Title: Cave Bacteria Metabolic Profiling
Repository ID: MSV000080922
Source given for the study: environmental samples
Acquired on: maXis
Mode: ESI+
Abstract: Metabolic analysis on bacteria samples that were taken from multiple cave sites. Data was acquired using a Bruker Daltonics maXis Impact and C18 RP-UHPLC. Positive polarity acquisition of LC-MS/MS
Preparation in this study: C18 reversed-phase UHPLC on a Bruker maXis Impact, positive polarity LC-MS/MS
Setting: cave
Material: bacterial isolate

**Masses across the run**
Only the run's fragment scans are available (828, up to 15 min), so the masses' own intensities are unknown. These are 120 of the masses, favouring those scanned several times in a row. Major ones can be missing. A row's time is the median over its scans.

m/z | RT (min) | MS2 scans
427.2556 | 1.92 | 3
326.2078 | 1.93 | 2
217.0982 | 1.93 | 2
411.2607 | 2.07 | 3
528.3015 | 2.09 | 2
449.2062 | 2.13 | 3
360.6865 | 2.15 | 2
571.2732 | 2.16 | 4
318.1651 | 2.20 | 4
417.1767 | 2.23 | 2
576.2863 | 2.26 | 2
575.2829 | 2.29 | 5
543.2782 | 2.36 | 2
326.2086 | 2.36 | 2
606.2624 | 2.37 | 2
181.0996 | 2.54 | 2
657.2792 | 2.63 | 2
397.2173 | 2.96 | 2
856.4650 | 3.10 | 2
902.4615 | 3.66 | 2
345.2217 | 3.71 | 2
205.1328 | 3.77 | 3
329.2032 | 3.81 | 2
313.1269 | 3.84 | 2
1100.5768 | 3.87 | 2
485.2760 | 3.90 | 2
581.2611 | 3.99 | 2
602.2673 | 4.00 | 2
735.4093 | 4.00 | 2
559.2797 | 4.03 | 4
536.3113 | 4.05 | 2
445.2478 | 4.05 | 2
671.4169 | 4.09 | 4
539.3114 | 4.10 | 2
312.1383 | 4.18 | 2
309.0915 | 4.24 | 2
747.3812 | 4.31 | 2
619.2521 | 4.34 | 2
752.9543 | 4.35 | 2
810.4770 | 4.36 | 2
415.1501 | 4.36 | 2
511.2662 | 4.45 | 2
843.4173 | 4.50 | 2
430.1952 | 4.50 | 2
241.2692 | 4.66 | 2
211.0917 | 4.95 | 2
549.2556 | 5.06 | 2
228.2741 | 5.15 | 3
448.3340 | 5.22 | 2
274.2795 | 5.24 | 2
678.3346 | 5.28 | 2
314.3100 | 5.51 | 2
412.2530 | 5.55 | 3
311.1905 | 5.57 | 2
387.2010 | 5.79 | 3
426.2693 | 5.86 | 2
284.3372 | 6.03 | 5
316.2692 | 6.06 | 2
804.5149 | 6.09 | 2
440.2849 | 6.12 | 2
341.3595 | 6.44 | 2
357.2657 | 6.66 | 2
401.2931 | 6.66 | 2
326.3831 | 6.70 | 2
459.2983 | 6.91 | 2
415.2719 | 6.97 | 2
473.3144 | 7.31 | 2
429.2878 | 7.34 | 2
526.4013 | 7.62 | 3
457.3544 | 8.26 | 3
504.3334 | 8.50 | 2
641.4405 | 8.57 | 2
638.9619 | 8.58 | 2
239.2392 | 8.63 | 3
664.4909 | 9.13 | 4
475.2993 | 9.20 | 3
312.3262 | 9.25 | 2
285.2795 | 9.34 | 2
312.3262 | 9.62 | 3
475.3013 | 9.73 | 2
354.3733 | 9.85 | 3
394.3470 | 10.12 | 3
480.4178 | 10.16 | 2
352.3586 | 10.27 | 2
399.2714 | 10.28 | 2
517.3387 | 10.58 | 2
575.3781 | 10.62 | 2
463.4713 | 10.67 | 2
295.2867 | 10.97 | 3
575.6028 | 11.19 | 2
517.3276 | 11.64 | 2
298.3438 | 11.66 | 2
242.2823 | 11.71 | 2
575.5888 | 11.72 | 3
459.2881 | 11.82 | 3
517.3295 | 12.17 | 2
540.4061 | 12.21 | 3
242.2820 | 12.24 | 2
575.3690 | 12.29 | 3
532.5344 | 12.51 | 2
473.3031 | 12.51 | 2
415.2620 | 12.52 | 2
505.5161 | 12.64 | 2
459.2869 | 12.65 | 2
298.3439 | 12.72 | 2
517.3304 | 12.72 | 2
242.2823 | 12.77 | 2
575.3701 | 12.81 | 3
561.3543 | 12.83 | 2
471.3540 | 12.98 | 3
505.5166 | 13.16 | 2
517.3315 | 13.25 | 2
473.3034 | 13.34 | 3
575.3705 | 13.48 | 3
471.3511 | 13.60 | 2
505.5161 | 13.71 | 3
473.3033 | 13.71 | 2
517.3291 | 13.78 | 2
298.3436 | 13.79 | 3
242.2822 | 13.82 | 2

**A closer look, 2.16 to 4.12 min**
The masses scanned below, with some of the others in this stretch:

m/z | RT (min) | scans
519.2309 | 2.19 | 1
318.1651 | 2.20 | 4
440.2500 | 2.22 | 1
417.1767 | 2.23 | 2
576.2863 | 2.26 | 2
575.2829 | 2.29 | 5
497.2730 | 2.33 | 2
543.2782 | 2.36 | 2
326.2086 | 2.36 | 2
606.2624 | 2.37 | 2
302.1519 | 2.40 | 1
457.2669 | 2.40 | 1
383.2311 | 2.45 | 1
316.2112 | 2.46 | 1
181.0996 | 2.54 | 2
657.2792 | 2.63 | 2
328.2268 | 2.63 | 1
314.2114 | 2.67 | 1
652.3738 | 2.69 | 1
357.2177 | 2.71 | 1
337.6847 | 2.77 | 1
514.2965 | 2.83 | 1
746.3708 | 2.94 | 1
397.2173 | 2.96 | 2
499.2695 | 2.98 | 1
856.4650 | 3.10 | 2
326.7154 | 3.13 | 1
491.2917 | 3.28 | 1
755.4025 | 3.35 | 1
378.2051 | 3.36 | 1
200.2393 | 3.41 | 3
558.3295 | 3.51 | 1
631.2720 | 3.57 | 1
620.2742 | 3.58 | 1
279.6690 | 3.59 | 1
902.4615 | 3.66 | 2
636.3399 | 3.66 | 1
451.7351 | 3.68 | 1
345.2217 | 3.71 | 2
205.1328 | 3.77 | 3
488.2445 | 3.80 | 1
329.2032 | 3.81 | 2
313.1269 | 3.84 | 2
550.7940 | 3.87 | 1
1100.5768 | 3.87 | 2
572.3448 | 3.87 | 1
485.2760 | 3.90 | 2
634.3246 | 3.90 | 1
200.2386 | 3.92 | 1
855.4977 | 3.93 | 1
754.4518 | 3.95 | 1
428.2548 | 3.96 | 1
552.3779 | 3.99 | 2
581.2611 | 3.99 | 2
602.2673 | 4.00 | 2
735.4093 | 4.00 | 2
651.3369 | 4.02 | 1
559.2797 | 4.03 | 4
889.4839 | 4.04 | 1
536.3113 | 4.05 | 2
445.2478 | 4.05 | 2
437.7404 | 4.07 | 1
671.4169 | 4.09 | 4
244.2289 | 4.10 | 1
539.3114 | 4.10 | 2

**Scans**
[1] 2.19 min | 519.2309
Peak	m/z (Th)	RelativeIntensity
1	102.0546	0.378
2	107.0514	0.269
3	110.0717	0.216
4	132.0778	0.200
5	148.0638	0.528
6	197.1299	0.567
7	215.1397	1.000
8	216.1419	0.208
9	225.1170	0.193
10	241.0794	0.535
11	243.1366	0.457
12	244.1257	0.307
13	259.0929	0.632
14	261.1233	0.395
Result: Low-mass fragments fit 102.0546 C4H8NO2+. No formula scored well. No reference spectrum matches.

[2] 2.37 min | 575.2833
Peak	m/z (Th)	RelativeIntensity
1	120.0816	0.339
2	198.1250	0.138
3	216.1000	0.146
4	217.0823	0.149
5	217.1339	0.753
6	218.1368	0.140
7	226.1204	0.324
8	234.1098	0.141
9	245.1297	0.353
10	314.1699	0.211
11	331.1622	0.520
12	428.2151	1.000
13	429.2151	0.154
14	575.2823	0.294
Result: [M+H]+ of C27H38N6O8; probably NC(=O)CCC(NC(=O)C1CCCN1C(=O)C1CCCN1C(=O)C(N)Cc1ccccc1)C(=O)NC(CO)C(=O)O or a near isomer. (p = 0.75).
Peaks: 120.0816 C8H10N+; 198.1250 C9H16N3O2+; 217.1339 C13H17N2O+; 234.1098 C8H16N3O5+; 245.1297 C14H17N2O2+; 429.2151 C22H29N4O5+; 575.2823 precursor

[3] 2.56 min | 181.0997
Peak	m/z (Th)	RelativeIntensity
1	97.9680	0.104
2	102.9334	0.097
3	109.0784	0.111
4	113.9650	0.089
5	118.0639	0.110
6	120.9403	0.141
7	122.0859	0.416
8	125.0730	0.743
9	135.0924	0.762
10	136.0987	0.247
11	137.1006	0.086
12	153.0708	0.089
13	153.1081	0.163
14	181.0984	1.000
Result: Ion formula probably C6H17N2O2S+. Possibly formed in the source.

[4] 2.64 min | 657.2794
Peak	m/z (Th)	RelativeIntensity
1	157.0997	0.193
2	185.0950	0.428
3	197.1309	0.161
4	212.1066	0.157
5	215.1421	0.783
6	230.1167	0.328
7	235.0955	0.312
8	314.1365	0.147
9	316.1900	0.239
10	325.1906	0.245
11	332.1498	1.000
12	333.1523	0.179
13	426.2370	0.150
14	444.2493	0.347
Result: Likely formula C27H40N6O13 ([M+H]+, ion C27H41N6O13+). A better scan would help confirm this. (p = 0.71).
Peaks: 157.0997 C12H13+; 185.0950 C13H13O+; 212.1066 C14H14NO+; 215.1421 C15H19O+; 230.1167 C14H16NO2+

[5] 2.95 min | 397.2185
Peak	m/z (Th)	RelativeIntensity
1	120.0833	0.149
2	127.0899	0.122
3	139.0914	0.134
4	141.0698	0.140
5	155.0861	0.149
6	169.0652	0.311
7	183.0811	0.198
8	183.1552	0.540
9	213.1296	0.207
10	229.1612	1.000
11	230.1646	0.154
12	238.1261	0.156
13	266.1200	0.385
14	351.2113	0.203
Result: Losses from the precursor: CH2O2 to 351.2113. No formula scored well. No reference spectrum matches.

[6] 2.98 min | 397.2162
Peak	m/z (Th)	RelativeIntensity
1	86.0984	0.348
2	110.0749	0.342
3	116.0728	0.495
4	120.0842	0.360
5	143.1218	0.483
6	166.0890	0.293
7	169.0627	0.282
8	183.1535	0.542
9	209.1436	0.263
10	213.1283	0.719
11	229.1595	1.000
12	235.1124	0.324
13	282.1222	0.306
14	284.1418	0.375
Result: Low-mass fragments fit 86.0984 C5H12N+. Commonly read as 86.0984 (leucine or isoleucine immonium), though other structures fit. No formula scored well. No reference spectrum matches.

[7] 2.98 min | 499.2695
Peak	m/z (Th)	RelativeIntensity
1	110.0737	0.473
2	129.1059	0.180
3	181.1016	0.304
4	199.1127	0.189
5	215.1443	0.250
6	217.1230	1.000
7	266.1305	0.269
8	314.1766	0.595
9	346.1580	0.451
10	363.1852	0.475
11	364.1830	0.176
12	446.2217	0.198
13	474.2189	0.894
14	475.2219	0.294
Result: No formula scored well. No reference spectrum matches.

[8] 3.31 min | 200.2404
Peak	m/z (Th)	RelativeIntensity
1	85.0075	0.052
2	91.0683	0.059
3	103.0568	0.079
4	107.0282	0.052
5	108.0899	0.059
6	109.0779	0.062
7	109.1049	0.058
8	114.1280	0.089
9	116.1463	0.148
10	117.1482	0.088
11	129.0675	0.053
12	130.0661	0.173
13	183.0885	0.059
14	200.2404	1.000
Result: No formula scored well. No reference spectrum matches.

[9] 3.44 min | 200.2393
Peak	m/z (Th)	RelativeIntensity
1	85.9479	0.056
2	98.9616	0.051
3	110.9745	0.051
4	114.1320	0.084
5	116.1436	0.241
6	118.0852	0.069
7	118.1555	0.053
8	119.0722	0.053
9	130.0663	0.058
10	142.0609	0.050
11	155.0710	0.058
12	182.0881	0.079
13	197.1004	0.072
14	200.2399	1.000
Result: Ion formula probably C13H30N+. A better scan would help confirm this.

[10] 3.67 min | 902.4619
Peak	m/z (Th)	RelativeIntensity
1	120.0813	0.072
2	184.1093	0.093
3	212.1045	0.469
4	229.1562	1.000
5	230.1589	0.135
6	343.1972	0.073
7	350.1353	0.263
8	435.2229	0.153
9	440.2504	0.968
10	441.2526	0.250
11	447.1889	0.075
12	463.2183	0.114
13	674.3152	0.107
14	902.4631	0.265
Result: [M+H]+ of C42H63N9O13; a weak lead is CCC(C)C(NC(=O)C1CCCN1C(=O)C(CC(N)=O)NC(=O)C1CCCN1C(=O)C(NC(=O)C(CC(=O)O)NC(=O)C(CO)NC(=O)C(N)Cc1ccccc1)C(C)CC)C(=O)O or something close to it. (p = 0.51). Class: Peptidomimetics.
Ranked candidates for C42H63N9O13 [M+H]+: CCC(C)C(NC(=O)C1CCCN1C(=O)C(CC(N)=O)NC(=O)C1CCCN1C(=O)C(NC(=O)C(CC(=O)O)NC(=O)C(CO)NC(=O)C(N)Cc1ccccc1)C(C)CC)C(=O)O, p=28%; other, p=72%
Peaks: 120.0813 C8H10N+; 184.1093 C8H14N3O2+; 902.4631 precursor

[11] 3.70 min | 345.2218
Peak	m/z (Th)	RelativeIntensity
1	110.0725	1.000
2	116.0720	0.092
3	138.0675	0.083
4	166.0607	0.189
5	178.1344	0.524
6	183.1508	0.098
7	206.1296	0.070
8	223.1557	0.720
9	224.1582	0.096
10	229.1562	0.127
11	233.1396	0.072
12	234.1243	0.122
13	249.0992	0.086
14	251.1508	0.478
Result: Reads as magnesium adduct ion (MgC13H34N2O5Na+). (p = 0.51)

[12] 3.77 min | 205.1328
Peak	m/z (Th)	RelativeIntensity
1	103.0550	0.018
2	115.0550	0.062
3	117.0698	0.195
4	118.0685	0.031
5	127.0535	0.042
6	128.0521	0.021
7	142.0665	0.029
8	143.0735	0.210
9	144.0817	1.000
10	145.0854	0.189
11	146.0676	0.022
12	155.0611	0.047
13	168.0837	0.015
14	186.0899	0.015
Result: Likely formula C12H16N2O ([M+H]+, ion C12H17N2O+). (p = 0.77). Class: Indoles and derivatives.
Ranked candidates for C12H16N2O [M+H]+: Dimethyltryptamine-N-oxide, C[N+](C)([O-])CCc1c[nH]c2ccccc12, p=29%; other, p=71%
Peaks: 115.0550 C9H7+; 117.0698 C9H9+; 127.0535 C10H7+; 144.0817 C10H10N+

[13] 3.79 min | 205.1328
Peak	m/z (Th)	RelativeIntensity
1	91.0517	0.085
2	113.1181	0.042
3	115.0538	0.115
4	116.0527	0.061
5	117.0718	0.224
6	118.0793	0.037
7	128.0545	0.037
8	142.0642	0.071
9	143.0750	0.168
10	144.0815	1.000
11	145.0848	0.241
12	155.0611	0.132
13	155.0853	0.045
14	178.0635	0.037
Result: Likely formula C12H16N2O ([M+H]+, ion C12H17N2O+). (p = 0.74). Class: Indoles and derivatives.
Ranked candidates for C12H16N2O [M+H]+: Dimethyltryptamine-N-oxide, C[N+](C)([O-])CCc1c[nH]c2ccccc12, p=29%; other, p=71%
Peaks: 115.0538 C9H7+; 117.0718 C9H9+; 142.0642 C10H8N+; 144.0815 C10H10N+

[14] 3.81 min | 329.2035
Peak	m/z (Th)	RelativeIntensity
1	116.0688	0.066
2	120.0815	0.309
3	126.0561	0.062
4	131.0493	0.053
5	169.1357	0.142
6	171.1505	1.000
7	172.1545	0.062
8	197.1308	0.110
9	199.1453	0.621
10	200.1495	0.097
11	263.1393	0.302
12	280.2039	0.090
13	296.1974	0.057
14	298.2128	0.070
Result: Low-mass fragments fit 169.1357 C9H17N2O+, 116.0688 C5H10NO2+. No formula scored well. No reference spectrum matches.

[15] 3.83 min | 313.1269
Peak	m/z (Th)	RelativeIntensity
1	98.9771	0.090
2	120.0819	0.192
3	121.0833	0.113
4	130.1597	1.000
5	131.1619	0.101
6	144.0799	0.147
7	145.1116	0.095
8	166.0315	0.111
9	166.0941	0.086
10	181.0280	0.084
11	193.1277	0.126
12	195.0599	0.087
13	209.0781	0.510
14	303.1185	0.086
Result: No formula scored well. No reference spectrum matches.

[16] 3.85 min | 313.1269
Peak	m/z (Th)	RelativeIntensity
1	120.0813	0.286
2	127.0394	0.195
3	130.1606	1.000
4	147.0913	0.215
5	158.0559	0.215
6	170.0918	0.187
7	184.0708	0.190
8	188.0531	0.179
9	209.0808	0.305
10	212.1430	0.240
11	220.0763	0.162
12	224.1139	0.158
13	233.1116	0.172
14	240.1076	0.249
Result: Low-mass fragments fit 120.0813 C8H10N+. Commonly read as 120.0813 (phenylalanine immonium), though other structures fit. No formula scored well. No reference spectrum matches.

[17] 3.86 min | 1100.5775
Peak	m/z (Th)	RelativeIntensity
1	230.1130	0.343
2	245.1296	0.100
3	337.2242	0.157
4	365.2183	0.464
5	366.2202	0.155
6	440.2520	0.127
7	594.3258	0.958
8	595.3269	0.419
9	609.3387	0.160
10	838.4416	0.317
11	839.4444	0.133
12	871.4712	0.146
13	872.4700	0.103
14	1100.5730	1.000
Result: The ion is C55H78N11O13+. (p = 0.98)

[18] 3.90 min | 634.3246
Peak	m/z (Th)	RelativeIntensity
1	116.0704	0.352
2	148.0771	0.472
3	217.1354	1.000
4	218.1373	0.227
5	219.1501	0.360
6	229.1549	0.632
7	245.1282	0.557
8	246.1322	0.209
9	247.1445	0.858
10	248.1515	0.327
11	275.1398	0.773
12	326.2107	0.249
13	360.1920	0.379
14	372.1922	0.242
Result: Ion formula probably C32H45N5NaO7+. Another ion of the same compound would help confirm this. (p = 0.88).
Peaks: 116.0704 C5H10NO2+; 148.0771 C9H10NO+; 217.1354 C13H17N2O+; 219.1501 C13H19N2O+

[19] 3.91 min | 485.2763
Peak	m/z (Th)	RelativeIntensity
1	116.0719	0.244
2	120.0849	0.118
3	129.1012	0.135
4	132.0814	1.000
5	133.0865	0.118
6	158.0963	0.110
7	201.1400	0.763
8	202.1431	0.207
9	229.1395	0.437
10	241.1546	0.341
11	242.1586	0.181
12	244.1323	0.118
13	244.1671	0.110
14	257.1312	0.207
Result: Ion formula probably C26H37N4O5+. (p = 0.59).
Peaks: 116.0719 C5H10NO2+; 129.1012 C6H13N2O+; 132.0814 C9H10N+; 158.0963 C11H12N+; 201.1400 C13H17N2+; 241.1546 C12H21N2O3+

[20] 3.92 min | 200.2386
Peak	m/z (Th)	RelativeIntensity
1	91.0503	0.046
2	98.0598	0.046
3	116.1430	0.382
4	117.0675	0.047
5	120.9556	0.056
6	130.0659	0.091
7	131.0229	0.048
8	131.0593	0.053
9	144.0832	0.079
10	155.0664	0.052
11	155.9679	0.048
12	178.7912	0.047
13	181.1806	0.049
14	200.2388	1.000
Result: Ion formula probably C13H30N+. A better scan would help confirm this.

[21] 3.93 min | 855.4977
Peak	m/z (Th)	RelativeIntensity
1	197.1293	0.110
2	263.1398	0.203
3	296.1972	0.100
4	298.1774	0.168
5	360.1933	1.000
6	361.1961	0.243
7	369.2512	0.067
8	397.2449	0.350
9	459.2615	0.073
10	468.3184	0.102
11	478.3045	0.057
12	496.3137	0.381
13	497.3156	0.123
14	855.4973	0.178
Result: [M+H]+ of C43H66N8O10; a weak lead is CC(C)C(NC(=O)C(NC(=O)C1CCCN1C(=O)C(N)C(C)O)C(C)C)C(=O)NC(C(=O)N1CCCC1C(=O)N1CCCC1C(=O)NC(Cc1ccccc1)C(=O)O)C(C)C or something close to it. (p = 0.61).
Peaks: 197.1293 C10H17N2O2+; 263.1398 C14H19N2O3+; 296.1972 C15H26N3O3+; 855.4973 precursor

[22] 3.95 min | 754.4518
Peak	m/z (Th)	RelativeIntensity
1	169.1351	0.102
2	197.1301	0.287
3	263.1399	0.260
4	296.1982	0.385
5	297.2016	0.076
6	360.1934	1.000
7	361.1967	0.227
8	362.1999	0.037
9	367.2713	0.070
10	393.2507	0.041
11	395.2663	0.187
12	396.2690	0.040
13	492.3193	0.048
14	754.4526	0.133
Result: Likely formula C39H59N7O8 ([M+H]+, ion C39H60N7O8+). (p = 0.88). Class: Polypeptides.
Ranked candidates for C39H59N7O8 [M+H]+: CC(C)C(N)C(=O)N1CCCC1C(=O)NC(C(=O)NC(C(=O)N1CCCC1C(=O)N1CCCC1C(=O)NC(Cc1ccccc1)C(=O)O)C(C)C)C(C)C (in silico), p=12%; other, p=88%
Peaks: 169.1351 C9H17N2O+; 197.1301 C10H17N2O2+; 263.1399 C14H19N2O3+; 754.4526 precursor

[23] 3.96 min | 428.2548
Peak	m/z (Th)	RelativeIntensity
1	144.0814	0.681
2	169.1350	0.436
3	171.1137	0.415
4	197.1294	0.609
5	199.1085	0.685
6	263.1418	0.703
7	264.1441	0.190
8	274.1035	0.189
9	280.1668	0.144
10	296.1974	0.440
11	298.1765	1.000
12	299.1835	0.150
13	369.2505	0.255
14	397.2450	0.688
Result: Candidate ion formulas, none certain: C24H34N3O4+ 0.22. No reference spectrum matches.

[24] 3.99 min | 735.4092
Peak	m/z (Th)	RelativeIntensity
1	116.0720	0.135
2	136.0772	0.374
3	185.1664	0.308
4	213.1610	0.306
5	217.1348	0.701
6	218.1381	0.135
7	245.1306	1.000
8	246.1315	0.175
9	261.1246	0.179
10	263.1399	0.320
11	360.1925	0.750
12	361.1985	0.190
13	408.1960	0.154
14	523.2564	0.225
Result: [M+H]+ of C39H54N6O8; a weak lead is CC(C)CC(N)C(=O)NC(C(=O)NC(Cc1ccc(O)cc1)C(=O)N1CCCC1C(=O)NC(Cc1ccccc1)C(=O)N1CCCC1C(=O)O)C(C)C or something close to it. (p = 0.52).
Ranked candidates for C39H54N6O8 [M+H]+: CC(C)CC(N)C(=O)NC(C(=O)NC(Cc1ccc(O)cc1)C(=O)N1CCCC1C(=O)NC(Cc1ccccc1)C(=O)N1CCCC1C(=O)O)C(C)C, p=38%; CCC(C)C(NC(=O)C(N)C(C)C)C(=O)NC(Cc1ccc(O)cc1)C(=O)N1CCCC1C(=O)NC(Cc1ccccc1)C(=O)N1CCCC1C(=O)O (in silico), p=3%; other, p=59%
Peaks: 116.0720 C5H10NO2+; 136.0772 C8H10NO+; 185.1664 C10H21N2O+; 213.1610 C11H21N2O2+; 217.1348 C13H17N2O+; 263.1399 C14H19N2O3+

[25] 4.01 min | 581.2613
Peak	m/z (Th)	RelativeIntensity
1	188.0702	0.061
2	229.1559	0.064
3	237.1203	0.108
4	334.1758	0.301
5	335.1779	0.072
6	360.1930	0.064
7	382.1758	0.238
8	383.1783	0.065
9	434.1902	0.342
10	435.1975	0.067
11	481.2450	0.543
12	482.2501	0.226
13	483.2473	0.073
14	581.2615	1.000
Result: Likely formula C28H38N4O8 ([M+Na]+, ion C28H38N4NaO8+). Another ion of the same compound would help confirm this. (p = 0.80)

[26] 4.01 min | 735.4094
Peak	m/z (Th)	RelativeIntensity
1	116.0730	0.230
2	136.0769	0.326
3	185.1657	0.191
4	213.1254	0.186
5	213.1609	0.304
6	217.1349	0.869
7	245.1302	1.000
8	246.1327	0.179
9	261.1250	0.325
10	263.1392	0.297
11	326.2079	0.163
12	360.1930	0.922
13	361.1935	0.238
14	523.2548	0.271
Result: [M+H]+ of C39H54N6O8; a weak lead is CC(C)CC(N)C(=O)NC(C(=O)NC(Cc1ccc(O)cc1)C(=O)N1CCCC1C(=O)NC(Cc1ccccc1)C(=O)N1CCCC1C(=O)O)C(C)C or something close to it. (p = 0.52).
Ranked candidates for C39H54N6O8 [M+H]+: CC(C)CC(N)C(=O)NC(C(=O)NC(Cc1ccc(O)cc1)C(=O)N1CCCC1C(=O)NC(Cc1ccccc1)C(=O)N1CCCC1C(=O)O)C(C)C, p=38%; CCC(C)C(NC(=O)C(N)C(C)C)C(=O)NC(Cc1ccc(O)cc1)C(=O)N1CCCC1C(=O)NC(Cc1ccccc1)C(=O)N1CCCC1C(=O)O (in silico), p=3%; other, p=59%
Peaks: 136.0769 C8H10NO+; 185.1657 C10H21N2O+; 213.1609 C11H21N2O2+; 217.1349 C13H17N2O+; 263.1392 C14H19N2O3+

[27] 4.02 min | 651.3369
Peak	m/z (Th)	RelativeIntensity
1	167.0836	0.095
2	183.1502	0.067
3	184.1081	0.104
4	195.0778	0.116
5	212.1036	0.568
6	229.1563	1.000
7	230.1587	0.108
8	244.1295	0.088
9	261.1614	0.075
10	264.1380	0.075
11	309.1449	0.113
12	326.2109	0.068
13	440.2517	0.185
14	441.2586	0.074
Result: Likely formula C30H46N6O10 ([M+H]+, ion C30H47N6O10+). A better scan would help confirm this. (p = 0.89).
Peaks: 167.0836 C13H11+; 183.1502 C10H19N2O+; 184.1081 C8H14N3O2+; 195.0778 C9H11N2O3+; 212.1036 C9H14N3O3+; 244.1295 C10H18N3O4+; 264.1380 C18H18NO+

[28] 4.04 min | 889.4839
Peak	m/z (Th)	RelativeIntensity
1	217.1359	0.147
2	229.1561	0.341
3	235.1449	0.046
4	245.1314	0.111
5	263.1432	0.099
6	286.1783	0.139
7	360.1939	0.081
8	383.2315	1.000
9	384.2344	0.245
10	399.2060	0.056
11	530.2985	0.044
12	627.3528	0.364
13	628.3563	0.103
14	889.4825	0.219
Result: [M+H]+ of C46H64N8O10; a weak lead is CCC(C)C(NC(=O)C1CCCN1C(=O)CNC(=O)C1CCCN1C(=O)C(Cc1ccccc1)NC(=O)C1CCCN1C(=O)C(Cc1ccc(O)cc1)NC(=O)C(N)C(C)C)C(=O)O or something close to it. (p = 0.51).
Ranked candidates for C46H64N8O10 [M+H]+: CCC(C)C(NC(=O)C1CCCN1C(=O)CNC(=O)C1CCCN1C(=O)C(Cc1ccccc1)NC(=O)C1CCCN1C(=O)C(Cc1ccc(O)cc1)NC(=O)C(N)C(C)C)C(=O)O, p=38%; other, p=62%
Peaks: 217.1359 C13H17N2O+; 235.1449 C13H19N2O2+; 263.1432 C19H19O+; 889.4825 precursor

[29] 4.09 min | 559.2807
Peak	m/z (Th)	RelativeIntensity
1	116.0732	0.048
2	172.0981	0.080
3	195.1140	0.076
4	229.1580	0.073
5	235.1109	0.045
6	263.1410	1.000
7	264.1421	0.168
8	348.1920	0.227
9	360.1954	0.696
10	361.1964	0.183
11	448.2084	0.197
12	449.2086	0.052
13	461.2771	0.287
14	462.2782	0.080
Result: Comes out with scan 25, and the two masses fit one molecule, C28H38N4O8, as [M+Na]+ there and [M+H]+ here. So this ion is probably C28H39N4O8+.
Ranked candidates for C28H38N4O8 [M+H]+: CC(C)C(NC(=O)CCC(=O)O)C(=O)N1CCCC1C(=O)N1CCCC1C(=O)NC(Cc1ccccc1)C(=O)O (in silico), p=12%; other, p=88%
Peaks: 172.0981 C8H14NO3+; 195.1140 C10H15N2O2+; 229.1580 C16H21O+; 235.1109 C17H15O+; 461.2771 C24H37N4O5+

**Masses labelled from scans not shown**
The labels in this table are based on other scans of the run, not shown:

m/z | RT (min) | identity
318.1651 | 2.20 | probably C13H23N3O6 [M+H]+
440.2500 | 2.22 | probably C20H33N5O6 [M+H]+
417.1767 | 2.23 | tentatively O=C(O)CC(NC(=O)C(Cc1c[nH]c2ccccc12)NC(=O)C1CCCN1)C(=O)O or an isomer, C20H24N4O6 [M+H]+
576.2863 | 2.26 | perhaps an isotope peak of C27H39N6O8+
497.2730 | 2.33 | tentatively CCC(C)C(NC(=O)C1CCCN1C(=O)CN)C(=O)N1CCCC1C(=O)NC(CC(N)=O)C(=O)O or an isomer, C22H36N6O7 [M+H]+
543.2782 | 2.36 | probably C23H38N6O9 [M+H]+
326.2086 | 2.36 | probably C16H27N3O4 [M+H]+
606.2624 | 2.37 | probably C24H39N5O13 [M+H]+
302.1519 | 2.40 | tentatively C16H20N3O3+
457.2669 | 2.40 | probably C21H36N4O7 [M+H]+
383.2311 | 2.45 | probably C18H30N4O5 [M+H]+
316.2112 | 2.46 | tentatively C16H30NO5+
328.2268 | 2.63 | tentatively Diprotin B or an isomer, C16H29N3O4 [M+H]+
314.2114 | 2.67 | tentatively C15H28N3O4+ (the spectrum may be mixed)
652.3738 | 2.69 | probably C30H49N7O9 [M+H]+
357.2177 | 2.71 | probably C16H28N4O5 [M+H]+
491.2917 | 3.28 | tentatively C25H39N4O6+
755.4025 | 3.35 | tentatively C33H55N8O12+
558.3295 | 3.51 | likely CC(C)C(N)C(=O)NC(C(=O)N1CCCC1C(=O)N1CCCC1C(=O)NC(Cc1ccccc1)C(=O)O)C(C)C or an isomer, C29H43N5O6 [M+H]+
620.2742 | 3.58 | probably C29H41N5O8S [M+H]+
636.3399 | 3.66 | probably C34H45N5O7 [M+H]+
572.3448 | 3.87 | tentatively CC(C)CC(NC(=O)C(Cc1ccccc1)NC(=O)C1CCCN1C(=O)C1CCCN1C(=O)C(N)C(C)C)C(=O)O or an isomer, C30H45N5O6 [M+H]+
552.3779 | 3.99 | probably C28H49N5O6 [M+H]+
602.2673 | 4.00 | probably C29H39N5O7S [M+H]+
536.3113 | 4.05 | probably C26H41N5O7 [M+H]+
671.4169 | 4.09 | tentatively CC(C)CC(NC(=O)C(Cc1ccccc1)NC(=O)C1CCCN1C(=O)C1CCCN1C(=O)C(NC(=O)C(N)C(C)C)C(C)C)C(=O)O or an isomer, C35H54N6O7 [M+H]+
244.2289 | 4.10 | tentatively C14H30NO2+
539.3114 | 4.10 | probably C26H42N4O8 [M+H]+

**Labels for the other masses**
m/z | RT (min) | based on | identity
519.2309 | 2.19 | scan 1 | no label
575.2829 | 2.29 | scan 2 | likely NC(=O)CCC(NC(=O)C1CCCN1C(=O)C1CCCN1C(=O)C(N)Cc1ccccc1)C(=O)NC(CO)C(=O)O or an isomer, C27H38N6O8 [M+H]+
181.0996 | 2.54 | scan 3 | tentatively C6H17N2O2S+
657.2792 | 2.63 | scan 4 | probably C27H40N6O13 [M+H]+
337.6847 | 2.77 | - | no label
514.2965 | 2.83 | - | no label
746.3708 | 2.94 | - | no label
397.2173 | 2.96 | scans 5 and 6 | no label
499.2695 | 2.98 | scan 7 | no label
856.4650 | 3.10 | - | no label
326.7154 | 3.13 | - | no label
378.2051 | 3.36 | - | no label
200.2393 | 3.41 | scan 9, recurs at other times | tentatively C13H30N+ (perhaps background, or a peak's tail)
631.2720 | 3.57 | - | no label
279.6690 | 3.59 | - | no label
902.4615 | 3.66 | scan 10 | tentatively CCC(C)C(NC(=O)C1CCCN1C(=O)C(CC(N)=O)NC(=O)C1CCCN1C(=O)C(NC(=O)C(CC(=O)O)NC(=O)C(CO)NC(=O)C(N)Cc1ccccc1)C(C)CC)C(=O)O or an isomer, C42H63N9O13 [M+H]+
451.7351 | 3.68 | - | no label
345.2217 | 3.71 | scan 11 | probably a magnesium adduct ion
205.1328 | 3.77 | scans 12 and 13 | probably C12H16N2O [M+H]+
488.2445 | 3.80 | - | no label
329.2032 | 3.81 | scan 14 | no label
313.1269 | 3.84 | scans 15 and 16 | no label
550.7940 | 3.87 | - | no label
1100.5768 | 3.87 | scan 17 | C55H78N11O13+
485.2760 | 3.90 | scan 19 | tentatively C26H37N4O5+
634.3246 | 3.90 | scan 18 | tentatively C32H45N5NaO7+
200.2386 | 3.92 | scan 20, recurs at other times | tentatively C13H30N+ (perhaps background, or a peak's tail)
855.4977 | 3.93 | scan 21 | tentatively CC(C)C(NC(=O)C(NC(=O)C1CCCN1C(=O)C(N)C(C)O)C(C)C)C(=O)NC(C(=O)N1CCCC1C(=O)N1CCCC1C(=O)NC(Cc1ccccc1)C(=O)O)C(C)C or an isomer, C43H66N8O10 [M+H]+
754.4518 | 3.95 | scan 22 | probably C39H59N7O8 [M+H]+
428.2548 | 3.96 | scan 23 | no label
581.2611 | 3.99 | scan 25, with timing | probably [M+Na]+ of the molecule that gives 559.2797 (C28H38N4O8)
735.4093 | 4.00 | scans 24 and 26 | tentatively CC(C)CC(N)C(=O)NC(C(=O)NC(Cc1ccc(O)cc1)C(=O)N1CCCC1C(=O)NC(Cc1ccccc1)C(=O)N1CCCC1C(=O)O)C(C)C or an isomer, C39H54N6O8 [M+H]+
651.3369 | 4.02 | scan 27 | probably C30H46N6O10 [M+H]+
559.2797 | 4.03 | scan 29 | probably C28H38N4O8 [M+H]+
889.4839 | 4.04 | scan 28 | tentatively CCC(C)C(NC(=O)C1CCCN1C(=O)CNC(=O)C1CCCN1C(=O)C(Cc1ccccc1)NC(=O)C1CCCN1C(=O)C(Cc1ccc(O)cc1)NC(=O)C(N)C(C)C)C(=O)O or an isomer, C46H64N8O10 [M+H]+
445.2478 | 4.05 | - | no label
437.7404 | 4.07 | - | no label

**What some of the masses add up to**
- At 4.03 min, 2 masses probably come from one molecule, C28H38N4O8: 559.2797 [M+H]+ and 581.2611 [M+Na]+.